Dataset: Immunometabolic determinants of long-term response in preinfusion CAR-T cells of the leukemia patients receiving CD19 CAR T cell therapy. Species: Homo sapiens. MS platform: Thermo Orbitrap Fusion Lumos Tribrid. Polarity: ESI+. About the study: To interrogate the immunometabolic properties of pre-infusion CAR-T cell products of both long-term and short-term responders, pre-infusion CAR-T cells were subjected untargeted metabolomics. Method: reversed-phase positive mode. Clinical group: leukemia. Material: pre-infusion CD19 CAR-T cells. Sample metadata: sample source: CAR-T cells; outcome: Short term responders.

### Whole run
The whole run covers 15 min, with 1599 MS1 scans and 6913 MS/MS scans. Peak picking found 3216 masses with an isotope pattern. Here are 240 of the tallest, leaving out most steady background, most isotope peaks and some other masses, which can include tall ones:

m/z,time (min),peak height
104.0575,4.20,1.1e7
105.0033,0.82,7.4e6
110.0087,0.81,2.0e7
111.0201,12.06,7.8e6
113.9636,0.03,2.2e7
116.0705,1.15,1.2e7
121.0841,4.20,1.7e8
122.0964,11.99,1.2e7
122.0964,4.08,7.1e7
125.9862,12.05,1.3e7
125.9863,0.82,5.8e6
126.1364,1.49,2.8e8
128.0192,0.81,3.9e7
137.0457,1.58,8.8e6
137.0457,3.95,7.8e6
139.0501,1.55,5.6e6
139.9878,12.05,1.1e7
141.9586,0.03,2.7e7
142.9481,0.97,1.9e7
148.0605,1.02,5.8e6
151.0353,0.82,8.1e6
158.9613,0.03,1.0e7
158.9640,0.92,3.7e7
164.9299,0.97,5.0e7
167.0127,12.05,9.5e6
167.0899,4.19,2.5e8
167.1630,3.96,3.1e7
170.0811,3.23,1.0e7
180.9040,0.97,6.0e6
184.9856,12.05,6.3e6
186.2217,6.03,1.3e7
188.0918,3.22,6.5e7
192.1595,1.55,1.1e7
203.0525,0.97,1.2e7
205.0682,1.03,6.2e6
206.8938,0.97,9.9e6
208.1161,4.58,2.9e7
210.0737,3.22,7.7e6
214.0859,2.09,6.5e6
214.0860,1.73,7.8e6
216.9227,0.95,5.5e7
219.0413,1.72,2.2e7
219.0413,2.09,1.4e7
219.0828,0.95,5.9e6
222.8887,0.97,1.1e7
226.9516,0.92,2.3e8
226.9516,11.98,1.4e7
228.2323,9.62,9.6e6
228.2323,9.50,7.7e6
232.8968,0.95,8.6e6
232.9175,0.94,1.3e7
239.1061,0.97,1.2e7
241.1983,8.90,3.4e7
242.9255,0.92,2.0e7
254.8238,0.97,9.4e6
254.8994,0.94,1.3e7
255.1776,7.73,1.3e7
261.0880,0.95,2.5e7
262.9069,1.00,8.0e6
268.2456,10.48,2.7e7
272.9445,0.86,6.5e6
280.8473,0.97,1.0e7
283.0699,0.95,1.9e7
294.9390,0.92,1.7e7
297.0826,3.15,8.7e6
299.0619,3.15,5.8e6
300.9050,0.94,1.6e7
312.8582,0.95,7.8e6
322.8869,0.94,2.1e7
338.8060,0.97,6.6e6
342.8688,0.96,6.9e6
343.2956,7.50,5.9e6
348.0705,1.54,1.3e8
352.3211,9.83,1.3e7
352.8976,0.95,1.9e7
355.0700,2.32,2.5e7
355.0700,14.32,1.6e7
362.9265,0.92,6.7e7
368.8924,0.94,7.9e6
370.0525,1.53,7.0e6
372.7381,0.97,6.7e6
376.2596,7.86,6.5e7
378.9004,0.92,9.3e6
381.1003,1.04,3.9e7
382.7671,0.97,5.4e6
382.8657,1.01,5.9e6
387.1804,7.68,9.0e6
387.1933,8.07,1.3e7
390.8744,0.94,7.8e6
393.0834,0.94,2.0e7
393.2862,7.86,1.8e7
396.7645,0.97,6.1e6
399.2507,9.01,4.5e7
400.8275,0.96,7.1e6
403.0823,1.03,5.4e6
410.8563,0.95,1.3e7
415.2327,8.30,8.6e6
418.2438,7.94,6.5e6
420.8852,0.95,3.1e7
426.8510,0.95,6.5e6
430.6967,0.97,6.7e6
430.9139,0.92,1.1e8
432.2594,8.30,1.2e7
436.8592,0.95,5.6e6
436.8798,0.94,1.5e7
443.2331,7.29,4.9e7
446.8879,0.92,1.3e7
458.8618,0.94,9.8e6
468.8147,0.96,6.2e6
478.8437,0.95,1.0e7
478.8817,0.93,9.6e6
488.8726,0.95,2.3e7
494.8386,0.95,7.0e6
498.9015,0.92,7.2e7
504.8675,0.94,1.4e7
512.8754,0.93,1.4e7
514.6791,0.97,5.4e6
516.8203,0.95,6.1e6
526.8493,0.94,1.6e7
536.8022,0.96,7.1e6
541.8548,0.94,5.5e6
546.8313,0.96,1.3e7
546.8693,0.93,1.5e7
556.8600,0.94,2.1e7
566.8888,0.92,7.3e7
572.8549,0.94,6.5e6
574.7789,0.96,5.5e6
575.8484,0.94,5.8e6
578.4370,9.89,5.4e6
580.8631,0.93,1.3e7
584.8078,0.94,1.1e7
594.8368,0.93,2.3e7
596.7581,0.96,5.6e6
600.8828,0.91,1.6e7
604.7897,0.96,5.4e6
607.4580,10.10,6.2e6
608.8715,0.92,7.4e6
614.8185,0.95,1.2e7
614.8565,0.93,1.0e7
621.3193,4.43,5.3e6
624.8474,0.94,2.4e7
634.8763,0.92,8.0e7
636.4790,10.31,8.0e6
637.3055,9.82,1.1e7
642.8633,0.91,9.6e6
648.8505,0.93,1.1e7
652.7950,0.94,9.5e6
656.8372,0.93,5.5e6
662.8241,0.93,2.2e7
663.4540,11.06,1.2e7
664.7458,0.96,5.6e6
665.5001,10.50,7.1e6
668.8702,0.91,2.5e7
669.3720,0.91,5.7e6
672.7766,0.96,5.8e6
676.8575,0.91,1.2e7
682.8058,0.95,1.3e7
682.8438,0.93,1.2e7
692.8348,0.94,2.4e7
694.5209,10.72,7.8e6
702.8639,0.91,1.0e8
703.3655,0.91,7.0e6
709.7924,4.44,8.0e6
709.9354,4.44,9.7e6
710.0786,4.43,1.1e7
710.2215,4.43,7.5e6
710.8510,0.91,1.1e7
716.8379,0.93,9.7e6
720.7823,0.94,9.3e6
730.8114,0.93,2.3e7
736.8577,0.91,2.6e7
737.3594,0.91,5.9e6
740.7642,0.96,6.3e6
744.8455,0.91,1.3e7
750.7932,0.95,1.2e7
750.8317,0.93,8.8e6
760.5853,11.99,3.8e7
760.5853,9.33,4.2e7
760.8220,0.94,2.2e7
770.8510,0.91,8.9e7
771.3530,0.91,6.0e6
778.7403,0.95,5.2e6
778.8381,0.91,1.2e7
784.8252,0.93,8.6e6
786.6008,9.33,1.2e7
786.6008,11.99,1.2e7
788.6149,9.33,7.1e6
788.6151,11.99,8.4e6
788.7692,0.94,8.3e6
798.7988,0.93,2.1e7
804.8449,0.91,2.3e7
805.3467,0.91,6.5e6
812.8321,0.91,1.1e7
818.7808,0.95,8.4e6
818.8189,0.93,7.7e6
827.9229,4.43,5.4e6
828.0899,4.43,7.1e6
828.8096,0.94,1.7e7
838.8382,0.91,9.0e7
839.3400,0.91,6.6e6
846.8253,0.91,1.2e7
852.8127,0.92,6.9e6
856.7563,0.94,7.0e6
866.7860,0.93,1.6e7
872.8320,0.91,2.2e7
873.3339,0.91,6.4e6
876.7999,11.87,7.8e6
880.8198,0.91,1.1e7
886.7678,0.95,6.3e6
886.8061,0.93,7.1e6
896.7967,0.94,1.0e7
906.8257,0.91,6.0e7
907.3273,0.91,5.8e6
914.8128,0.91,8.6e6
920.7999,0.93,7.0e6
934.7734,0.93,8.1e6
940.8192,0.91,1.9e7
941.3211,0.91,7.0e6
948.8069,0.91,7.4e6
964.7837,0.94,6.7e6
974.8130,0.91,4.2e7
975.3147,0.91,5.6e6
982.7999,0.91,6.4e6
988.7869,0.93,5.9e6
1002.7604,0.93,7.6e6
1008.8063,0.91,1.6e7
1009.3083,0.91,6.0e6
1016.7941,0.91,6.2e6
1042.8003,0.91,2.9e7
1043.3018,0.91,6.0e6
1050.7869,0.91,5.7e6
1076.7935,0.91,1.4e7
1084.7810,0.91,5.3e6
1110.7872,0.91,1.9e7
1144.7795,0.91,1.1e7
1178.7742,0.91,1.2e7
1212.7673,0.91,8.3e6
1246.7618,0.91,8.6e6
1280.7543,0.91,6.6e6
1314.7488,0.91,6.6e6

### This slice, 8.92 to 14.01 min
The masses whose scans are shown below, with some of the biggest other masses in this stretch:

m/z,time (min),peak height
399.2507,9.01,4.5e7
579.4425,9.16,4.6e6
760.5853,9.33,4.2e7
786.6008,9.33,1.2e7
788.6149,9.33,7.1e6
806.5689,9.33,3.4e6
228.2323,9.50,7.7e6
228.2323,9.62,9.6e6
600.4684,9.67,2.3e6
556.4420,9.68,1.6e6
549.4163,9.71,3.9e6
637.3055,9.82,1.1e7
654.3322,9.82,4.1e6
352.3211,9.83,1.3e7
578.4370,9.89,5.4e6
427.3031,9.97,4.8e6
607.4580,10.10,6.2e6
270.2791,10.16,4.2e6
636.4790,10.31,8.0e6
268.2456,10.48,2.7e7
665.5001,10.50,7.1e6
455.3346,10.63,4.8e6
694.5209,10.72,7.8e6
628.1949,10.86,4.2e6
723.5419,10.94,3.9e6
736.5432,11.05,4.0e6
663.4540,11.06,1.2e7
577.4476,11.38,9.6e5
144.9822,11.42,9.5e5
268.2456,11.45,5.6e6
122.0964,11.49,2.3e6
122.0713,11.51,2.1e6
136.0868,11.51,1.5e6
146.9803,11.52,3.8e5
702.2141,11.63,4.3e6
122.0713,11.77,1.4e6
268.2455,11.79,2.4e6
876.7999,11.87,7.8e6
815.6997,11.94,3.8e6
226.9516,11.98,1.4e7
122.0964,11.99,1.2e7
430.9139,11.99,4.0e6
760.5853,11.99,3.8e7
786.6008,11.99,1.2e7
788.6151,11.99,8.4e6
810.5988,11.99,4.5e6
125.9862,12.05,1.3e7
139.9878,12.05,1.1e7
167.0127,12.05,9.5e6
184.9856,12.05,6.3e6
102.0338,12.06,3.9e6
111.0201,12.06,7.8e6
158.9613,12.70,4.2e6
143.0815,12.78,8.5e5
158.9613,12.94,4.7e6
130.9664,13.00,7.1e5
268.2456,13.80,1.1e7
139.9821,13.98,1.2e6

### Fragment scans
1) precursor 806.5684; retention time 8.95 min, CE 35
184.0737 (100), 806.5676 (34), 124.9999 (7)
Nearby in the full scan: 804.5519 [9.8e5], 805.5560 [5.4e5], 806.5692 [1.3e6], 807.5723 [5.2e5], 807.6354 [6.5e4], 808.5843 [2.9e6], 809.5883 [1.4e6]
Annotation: Likely formula C46H80NO8P ([M+H]+, ion C46H81NO8P+). Likely class: Glycerophospholipids.
Fragment ions:
  806.5676 C46H81NO8P+ precursor
  184.0737 C5H15NO4P+
  124.9999 C2H6O4P+

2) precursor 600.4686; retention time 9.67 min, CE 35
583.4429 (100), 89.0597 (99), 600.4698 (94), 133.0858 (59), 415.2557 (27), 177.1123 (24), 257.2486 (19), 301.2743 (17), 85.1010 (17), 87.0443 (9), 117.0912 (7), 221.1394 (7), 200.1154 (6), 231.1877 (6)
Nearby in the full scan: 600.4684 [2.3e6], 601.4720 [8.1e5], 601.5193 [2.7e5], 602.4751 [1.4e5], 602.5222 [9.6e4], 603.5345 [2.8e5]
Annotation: [M+NH4]+ of C30H62O10; probably Polidocanol, CCCCCCCCCCCCOCCOCCOCCOCCOCCOCCOCCOCCOCCO or a near isomer. Likely class: Organooxygen compounds.
Fragment ions:
  600.4698 C30H66NO10+ precursor
  583.4429 C30H63O10+ loss of NH3
  301.2743 C18H37O3+
  177.1123 C8H17O4+
  133.0858 C6H13O3+
  117.0912 C6H13O2+
  89.0597 C4H9O2+
  87.0443 C4H7O2+
  85.1010 C6H13+

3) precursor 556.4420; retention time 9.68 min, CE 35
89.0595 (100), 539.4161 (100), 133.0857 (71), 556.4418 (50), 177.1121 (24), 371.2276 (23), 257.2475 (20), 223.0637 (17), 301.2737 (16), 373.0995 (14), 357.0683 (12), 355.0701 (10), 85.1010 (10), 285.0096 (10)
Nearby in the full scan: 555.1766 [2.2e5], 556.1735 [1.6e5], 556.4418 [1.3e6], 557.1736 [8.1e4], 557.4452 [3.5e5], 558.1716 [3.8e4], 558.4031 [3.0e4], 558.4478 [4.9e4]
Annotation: [M+NH4]+ of C28H58O9; a weak lead is Octaethylene glycol monododecyl ether, CCCCCCCCCCCCOCCOCCOCCOCCOCCOCCOCCOCCO or something close to it. Likely class: Organooxygen compounds.
Fragment ions:
  556.4418 C28H62NO9+ precursor
  539.4161 C28H59O9+ loss of NH3
  371.2276 C16H35O9+
  301.2737 C18H37O3+
  257.2475 C16H33O2+
  177.1121 C8H17O4+
  133.0857 C6H13O3+
  89.0595 C4H9O2+
  85.1010 C6H13+

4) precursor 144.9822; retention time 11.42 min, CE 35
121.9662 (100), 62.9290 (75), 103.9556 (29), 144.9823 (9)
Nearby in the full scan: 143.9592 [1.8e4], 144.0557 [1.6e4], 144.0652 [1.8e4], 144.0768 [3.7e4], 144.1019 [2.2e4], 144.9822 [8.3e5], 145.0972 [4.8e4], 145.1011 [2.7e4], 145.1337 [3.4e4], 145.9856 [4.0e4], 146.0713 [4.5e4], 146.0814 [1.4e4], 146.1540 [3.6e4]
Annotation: Reads as inorganic or metal-containing ion. A better scan would help confirm this.

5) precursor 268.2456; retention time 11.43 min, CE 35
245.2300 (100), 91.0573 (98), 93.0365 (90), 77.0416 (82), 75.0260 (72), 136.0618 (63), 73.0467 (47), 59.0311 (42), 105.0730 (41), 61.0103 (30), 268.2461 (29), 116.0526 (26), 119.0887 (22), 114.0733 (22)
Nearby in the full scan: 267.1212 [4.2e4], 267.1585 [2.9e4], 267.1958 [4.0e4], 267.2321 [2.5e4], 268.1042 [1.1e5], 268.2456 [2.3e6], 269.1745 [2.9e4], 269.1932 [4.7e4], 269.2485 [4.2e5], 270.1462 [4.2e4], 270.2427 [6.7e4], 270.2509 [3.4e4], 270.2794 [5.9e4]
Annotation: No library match. Formula: undetermined.

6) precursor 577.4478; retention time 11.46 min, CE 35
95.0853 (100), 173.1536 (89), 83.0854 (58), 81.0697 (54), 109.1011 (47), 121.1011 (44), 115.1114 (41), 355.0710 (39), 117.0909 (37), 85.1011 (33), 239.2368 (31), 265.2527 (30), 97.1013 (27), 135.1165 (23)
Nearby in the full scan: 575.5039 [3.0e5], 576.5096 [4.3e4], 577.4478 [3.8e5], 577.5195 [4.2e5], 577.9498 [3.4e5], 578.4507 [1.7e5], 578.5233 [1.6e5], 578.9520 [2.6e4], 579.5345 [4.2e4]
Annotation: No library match. Formula: undetermined. Small ions: 173.1536 C10H21O2+, 135.1165 C10H15+, 121.1011 C9H13+, 117.0909 C6H13O2+, 115.1114 C7H15O+, 109.1011 C8H13+, 97.1013 C7H13+, 95.0853 C7H11+, 85.1011 C6H13+, 83.0854 C6H11+, 81.0697 C6H9+. The spectrum may be mixed.

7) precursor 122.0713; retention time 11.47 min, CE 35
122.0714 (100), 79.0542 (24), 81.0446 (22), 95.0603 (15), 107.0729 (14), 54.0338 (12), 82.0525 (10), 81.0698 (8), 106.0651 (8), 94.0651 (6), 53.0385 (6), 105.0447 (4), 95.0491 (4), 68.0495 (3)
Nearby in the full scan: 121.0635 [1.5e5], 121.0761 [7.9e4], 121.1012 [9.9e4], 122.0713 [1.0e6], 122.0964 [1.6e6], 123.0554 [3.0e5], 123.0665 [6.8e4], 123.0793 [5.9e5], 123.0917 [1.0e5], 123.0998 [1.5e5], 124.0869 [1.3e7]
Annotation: The ion is C6H8N3+. Likely class: Azoles. The spectrum may be mixed.
Fragment ions:
  122.0714 C6H8N3+ precursor
  105.0447 C6H5N2+ loss of NH3
  95.0603 C5H7N2+ loss of HCN
  81.0446 C4H5N2+ loss of C2H3N
  68.0495 C4H6N+ loss of C2H2N2
  54.0338 C3H4N+ loss of C3H4N2
  53.0385 C4H5+ loss of C2H3N3

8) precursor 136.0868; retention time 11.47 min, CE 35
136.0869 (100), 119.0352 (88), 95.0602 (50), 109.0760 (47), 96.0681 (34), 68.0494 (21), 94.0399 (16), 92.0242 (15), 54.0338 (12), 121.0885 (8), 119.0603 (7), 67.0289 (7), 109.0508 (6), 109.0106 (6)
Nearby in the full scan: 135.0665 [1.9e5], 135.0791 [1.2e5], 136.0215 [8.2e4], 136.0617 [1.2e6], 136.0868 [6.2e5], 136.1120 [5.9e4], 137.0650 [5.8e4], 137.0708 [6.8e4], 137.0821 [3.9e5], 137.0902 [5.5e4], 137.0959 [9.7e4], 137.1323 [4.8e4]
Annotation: The ion is C7H10N3+. The spectrum may be mixed.
Fragment ions:
  136.0869 C7H10N3+ precursor
  119.0603 C7H7N2+ loss of NH3
  109.0760 C6H9N2+ loss of HCN
  95.0602 C5H7N2+ loss of C2H3N
  94.0399 C4H4N3+ loss of C3H6
  92.0242 C4H2N3+ loss of C3H8
  68.0494 C4H6N+ loss of C3H4N2
  67.0289 C3H3N2+ loss of C4H7N
  54.0338 C3H4N+ loss of C4H6N2

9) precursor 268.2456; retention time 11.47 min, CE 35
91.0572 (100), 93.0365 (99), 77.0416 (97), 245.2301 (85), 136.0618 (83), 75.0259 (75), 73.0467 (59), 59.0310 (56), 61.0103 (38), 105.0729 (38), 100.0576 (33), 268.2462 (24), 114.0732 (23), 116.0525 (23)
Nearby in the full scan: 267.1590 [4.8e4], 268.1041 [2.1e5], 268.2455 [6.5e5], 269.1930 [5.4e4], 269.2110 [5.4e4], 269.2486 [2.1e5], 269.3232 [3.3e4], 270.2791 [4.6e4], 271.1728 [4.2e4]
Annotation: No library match. Formula: undetermined.

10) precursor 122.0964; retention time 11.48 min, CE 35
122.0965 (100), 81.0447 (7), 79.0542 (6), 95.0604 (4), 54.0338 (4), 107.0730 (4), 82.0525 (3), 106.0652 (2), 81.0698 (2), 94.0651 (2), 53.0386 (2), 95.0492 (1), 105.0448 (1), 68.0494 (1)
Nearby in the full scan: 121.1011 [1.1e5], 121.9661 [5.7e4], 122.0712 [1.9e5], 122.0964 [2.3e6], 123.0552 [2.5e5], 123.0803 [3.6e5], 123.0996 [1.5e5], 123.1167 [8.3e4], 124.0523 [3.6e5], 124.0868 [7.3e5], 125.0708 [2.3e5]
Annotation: Likely formula C8H11N ([M+H]+, ion C8H12N+). Likely class: Pyridines and derivatives.
Fragment ions:
  122.0965 C8H12N+ precursor
  107.0730 C7H9N+•
  106.0652 C7H8N+ loss of CH4
  94.0651 C6H8N+ loss of C2H4
  81.0698 C6H9+ loss of C2H3N
  79.0542 C6H7+ loss of C2H5N
  68.0494 C4H6N+ loss of C4H6
  54.0338 C3H4N+ loss of C5H8
  53.0386 C4H5+ loss of C4H7N
Possible structures for C8H11N [M+H]+ (probability):
  2,4,6-Trimethylpyridine, Cc1cc(C)nc(C)c1: 0.46
  2,3,6-trimethylpyridine, Cc1ccc(C)c(C)n1: 0.06
  none of these: 0.48

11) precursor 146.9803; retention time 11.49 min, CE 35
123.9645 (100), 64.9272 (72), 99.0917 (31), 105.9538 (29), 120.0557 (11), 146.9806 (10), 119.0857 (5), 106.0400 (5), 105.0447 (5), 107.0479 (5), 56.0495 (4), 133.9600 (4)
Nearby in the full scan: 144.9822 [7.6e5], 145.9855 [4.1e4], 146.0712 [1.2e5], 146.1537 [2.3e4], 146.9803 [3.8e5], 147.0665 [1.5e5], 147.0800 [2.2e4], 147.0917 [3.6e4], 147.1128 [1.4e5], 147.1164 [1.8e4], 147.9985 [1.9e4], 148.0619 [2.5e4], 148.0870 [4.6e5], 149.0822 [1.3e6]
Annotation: Reads as inorganic or metal-containing ion.

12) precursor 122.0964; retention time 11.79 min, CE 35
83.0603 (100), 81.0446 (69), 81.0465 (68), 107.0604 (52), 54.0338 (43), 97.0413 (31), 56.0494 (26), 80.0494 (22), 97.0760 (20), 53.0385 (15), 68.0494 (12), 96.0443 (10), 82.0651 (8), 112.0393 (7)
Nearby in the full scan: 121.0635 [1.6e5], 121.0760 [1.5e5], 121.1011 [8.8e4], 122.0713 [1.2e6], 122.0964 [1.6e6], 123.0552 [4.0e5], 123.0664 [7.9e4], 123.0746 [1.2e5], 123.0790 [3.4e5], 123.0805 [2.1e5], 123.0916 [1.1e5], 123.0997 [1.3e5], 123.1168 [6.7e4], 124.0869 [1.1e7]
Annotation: The ion is C8H12N+. A better scan would help confirm this. Much of the strong signal is not assigned to this ion.

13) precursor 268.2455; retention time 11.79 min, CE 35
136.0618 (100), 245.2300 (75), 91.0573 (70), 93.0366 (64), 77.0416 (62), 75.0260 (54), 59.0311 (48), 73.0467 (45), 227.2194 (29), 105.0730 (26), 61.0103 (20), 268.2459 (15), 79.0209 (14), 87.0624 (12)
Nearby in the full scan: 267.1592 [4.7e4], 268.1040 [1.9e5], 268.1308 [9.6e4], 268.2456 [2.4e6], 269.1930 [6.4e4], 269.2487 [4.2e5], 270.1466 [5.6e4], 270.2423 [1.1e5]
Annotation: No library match. Formula: undetermined.

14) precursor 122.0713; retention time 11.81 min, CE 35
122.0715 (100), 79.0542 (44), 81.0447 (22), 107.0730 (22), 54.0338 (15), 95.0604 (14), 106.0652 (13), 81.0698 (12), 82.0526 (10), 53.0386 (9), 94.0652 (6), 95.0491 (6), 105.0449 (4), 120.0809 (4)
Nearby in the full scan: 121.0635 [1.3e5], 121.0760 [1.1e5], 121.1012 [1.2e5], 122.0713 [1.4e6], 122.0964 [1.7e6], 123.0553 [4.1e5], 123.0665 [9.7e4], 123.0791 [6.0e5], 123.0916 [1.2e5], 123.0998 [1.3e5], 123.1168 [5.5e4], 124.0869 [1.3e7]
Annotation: The ion is C6H8N3+. The spectrum may be mixed.

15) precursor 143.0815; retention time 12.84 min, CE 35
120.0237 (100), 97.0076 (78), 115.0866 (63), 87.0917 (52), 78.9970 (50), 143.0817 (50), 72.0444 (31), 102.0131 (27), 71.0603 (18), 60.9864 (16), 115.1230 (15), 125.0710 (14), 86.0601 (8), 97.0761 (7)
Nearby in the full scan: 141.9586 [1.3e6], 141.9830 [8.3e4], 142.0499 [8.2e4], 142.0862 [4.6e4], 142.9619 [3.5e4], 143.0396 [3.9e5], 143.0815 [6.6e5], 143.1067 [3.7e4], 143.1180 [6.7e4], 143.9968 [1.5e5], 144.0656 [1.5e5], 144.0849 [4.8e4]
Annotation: The ion is C6H11N2O2+. Much of the strong signal is not assigned to this ion. The spectrum may be mixed.

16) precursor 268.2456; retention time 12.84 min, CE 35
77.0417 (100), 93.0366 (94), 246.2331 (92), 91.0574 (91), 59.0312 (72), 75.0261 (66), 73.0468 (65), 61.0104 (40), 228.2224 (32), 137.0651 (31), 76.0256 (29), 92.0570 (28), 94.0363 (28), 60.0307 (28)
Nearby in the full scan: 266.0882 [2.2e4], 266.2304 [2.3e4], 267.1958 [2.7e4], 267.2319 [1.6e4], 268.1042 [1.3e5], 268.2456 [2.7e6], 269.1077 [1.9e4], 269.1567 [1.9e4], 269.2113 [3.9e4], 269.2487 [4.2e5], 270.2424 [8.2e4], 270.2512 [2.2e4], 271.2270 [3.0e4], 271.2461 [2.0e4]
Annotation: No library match. Formula: undetermined.

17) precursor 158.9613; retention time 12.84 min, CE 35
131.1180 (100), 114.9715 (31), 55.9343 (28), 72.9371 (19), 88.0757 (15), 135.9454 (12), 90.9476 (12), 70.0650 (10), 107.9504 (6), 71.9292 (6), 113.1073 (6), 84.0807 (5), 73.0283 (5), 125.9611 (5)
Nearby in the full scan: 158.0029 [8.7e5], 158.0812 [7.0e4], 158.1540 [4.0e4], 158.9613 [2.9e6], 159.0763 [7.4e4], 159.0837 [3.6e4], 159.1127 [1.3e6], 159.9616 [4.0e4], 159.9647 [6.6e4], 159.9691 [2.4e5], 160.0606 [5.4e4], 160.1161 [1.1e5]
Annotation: Reads as salt cluster ion.

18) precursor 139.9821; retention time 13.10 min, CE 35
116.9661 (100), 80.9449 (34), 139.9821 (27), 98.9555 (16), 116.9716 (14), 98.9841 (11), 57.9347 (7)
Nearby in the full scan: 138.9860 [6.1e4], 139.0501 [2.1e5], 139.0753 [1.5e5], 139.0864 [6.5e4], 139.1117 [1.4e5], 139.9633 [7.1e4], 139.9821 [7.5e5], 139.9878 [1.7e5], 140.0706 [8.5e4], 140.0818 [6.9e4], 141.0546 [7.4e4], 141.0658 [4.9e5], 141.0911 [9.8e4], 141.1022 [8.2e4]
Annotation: Reads as inorganic or metal-containing ion. A better scan would help confirm this.

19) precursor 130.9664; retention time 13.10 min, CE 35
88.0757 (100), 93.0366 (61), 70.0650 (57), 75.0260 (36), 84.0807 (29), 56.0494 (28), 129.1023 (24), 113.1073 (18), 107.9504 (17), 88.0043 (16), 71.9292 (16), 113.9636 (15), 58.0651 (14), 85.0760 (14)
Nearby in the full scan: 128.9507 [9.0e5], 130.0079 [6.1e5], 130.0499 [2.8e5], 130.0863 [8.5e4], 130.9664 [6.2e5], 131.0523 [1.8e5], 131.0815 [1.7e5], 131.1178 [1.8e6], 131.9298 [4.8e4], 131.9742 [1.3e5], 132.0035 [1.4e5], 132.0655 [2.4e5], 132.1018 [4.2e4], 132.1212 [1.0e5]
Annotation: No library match. Formula: undetermined. The spectrum may be mixed.

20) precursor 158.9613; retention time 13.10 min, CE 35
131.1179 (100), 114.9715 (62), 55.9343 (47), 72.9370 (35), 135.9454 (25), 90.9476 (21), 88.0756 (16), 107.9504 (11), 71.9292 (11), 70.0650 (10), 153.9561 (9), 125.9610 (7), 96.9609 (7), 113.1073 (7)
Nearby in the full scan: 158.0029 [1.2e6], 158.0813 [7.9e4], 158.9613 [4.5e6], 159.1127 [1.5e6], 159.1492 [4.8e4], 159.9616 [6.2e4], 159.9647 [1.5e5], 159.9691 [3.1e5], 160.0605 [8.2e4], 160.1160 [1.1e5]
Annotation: Reads as salt cluster ion.

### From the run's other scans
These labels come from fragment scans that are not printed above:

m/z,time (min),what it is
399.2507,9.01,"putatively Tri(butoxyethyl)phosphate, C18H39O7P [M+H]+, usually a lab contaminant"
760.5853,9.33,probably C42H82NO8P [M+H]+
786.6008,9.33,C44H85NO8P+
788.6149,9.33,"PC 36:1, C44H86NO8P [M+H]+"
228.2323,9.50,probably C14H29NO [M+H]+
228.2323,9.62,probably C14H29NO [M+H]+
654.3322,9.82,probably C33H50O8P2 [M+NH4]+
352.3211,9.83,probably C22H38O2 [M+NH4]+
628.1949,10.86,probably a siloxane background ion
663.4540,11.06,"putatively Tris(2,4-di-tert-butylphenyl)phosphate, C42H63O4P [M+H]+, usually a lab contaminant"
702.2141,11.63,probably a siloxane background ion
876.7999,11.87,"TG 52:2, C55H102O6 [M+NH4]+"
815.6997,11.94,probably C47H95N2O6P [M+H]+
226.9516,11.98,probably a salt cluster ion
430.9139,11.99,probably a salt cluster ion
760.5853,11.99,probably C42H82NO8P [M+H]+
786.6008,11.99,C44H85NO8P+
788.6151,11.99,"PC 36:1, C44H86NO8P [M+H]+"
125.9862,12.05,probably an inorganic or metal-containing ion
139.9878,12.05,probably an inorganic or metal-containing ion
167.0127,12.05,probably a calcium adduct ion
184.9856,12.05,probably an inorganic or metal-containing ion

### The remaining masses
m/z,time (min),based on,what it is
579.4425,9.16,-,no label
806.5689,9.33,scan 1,probably C46H80NO8P [M+H]+
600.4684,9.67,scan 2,"likely Polidocanol or an isomer, C30H62O10 [M+NH4]+, usually a lab contaminant"
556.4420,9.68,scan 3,"tentatively Octaethylene glycol monododecyl ether or an isomer, C28H58O9 [M+NH4]+, usually a lab contaminant"
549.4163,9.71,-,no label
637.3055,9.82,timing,probably [M+H]+ of the molecule that gives 654.3322 (C33H50O8P2)
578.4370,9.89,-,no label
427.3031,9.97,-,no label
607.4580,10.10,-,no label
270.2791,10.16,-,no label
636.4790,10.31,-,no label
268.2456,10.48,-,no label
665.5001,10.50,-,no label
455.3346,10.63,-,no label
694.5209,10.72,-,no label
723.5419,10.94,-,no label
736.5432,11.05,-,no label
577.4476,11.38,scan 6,no label
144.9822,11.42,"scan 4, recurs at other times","probably an inorganic or metal-containing ion (perhaps background, or a peak's tail)"
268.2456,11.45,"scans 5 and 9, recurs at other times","no label (perhaps background, or a peak's tail)"
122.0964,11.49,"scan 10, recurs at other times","probably C8H11N [M+H]+ (perhaps background, or a peak's tail)"
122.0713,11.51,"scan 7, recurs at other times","C6H8N3+ (the spectrum may be mixed) (perhaps background, or a peak's tail)"
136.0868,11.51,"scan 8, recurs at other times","C7H10N3+ (the spectrum may be mixed) (perhaps background, or a peak's tail)"
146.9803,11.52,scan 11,probably an inorganic or metal-containing ion
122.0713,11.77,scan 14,probably C6H8N3+ (the spectrum may be mixed)
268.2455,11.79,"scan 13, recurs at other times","no label (perhaps background, or a peak's tail)"
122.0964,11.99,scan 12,probably C8H12N+ (the spectrum may be mixed)
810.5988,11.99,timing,probably [M+Na]+ of the molecule that gives 788.6151 (PC 36:1)
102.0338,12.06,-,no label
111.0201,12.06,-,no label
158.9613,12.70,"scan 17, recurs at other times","probably a salt cluster ion (perhaps background, or a peak's tail)"
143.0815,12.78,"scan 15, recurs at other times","probably C6H11N2O2+ (the spectrum may be mixed) (perhaps background, or a peak's tail)"
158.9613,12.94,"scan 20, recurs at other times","probably a salt cluster ion (perhaps background, or a peak's tail)"
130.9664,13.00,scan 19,no label
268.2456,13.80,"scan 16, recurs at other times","no label (perhaps background, or a peak's tail)"
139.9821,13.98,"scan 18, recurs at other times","probably an inorganic or metal-containing ion (perhaps background, or a peak's tail)"

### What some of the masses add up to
- At 9.82 min, 2 masses probably come from one molecule, C33H50O8P2: 654.3322 [M+NH4]+ and 637.3055 [M+H]+.
- At 11.99 min, 2 masses probably come from one molecule, PC 36:1 (C44H86NO8P): 788.6151 [M+H]+ and 810.5988 [M+Na]+.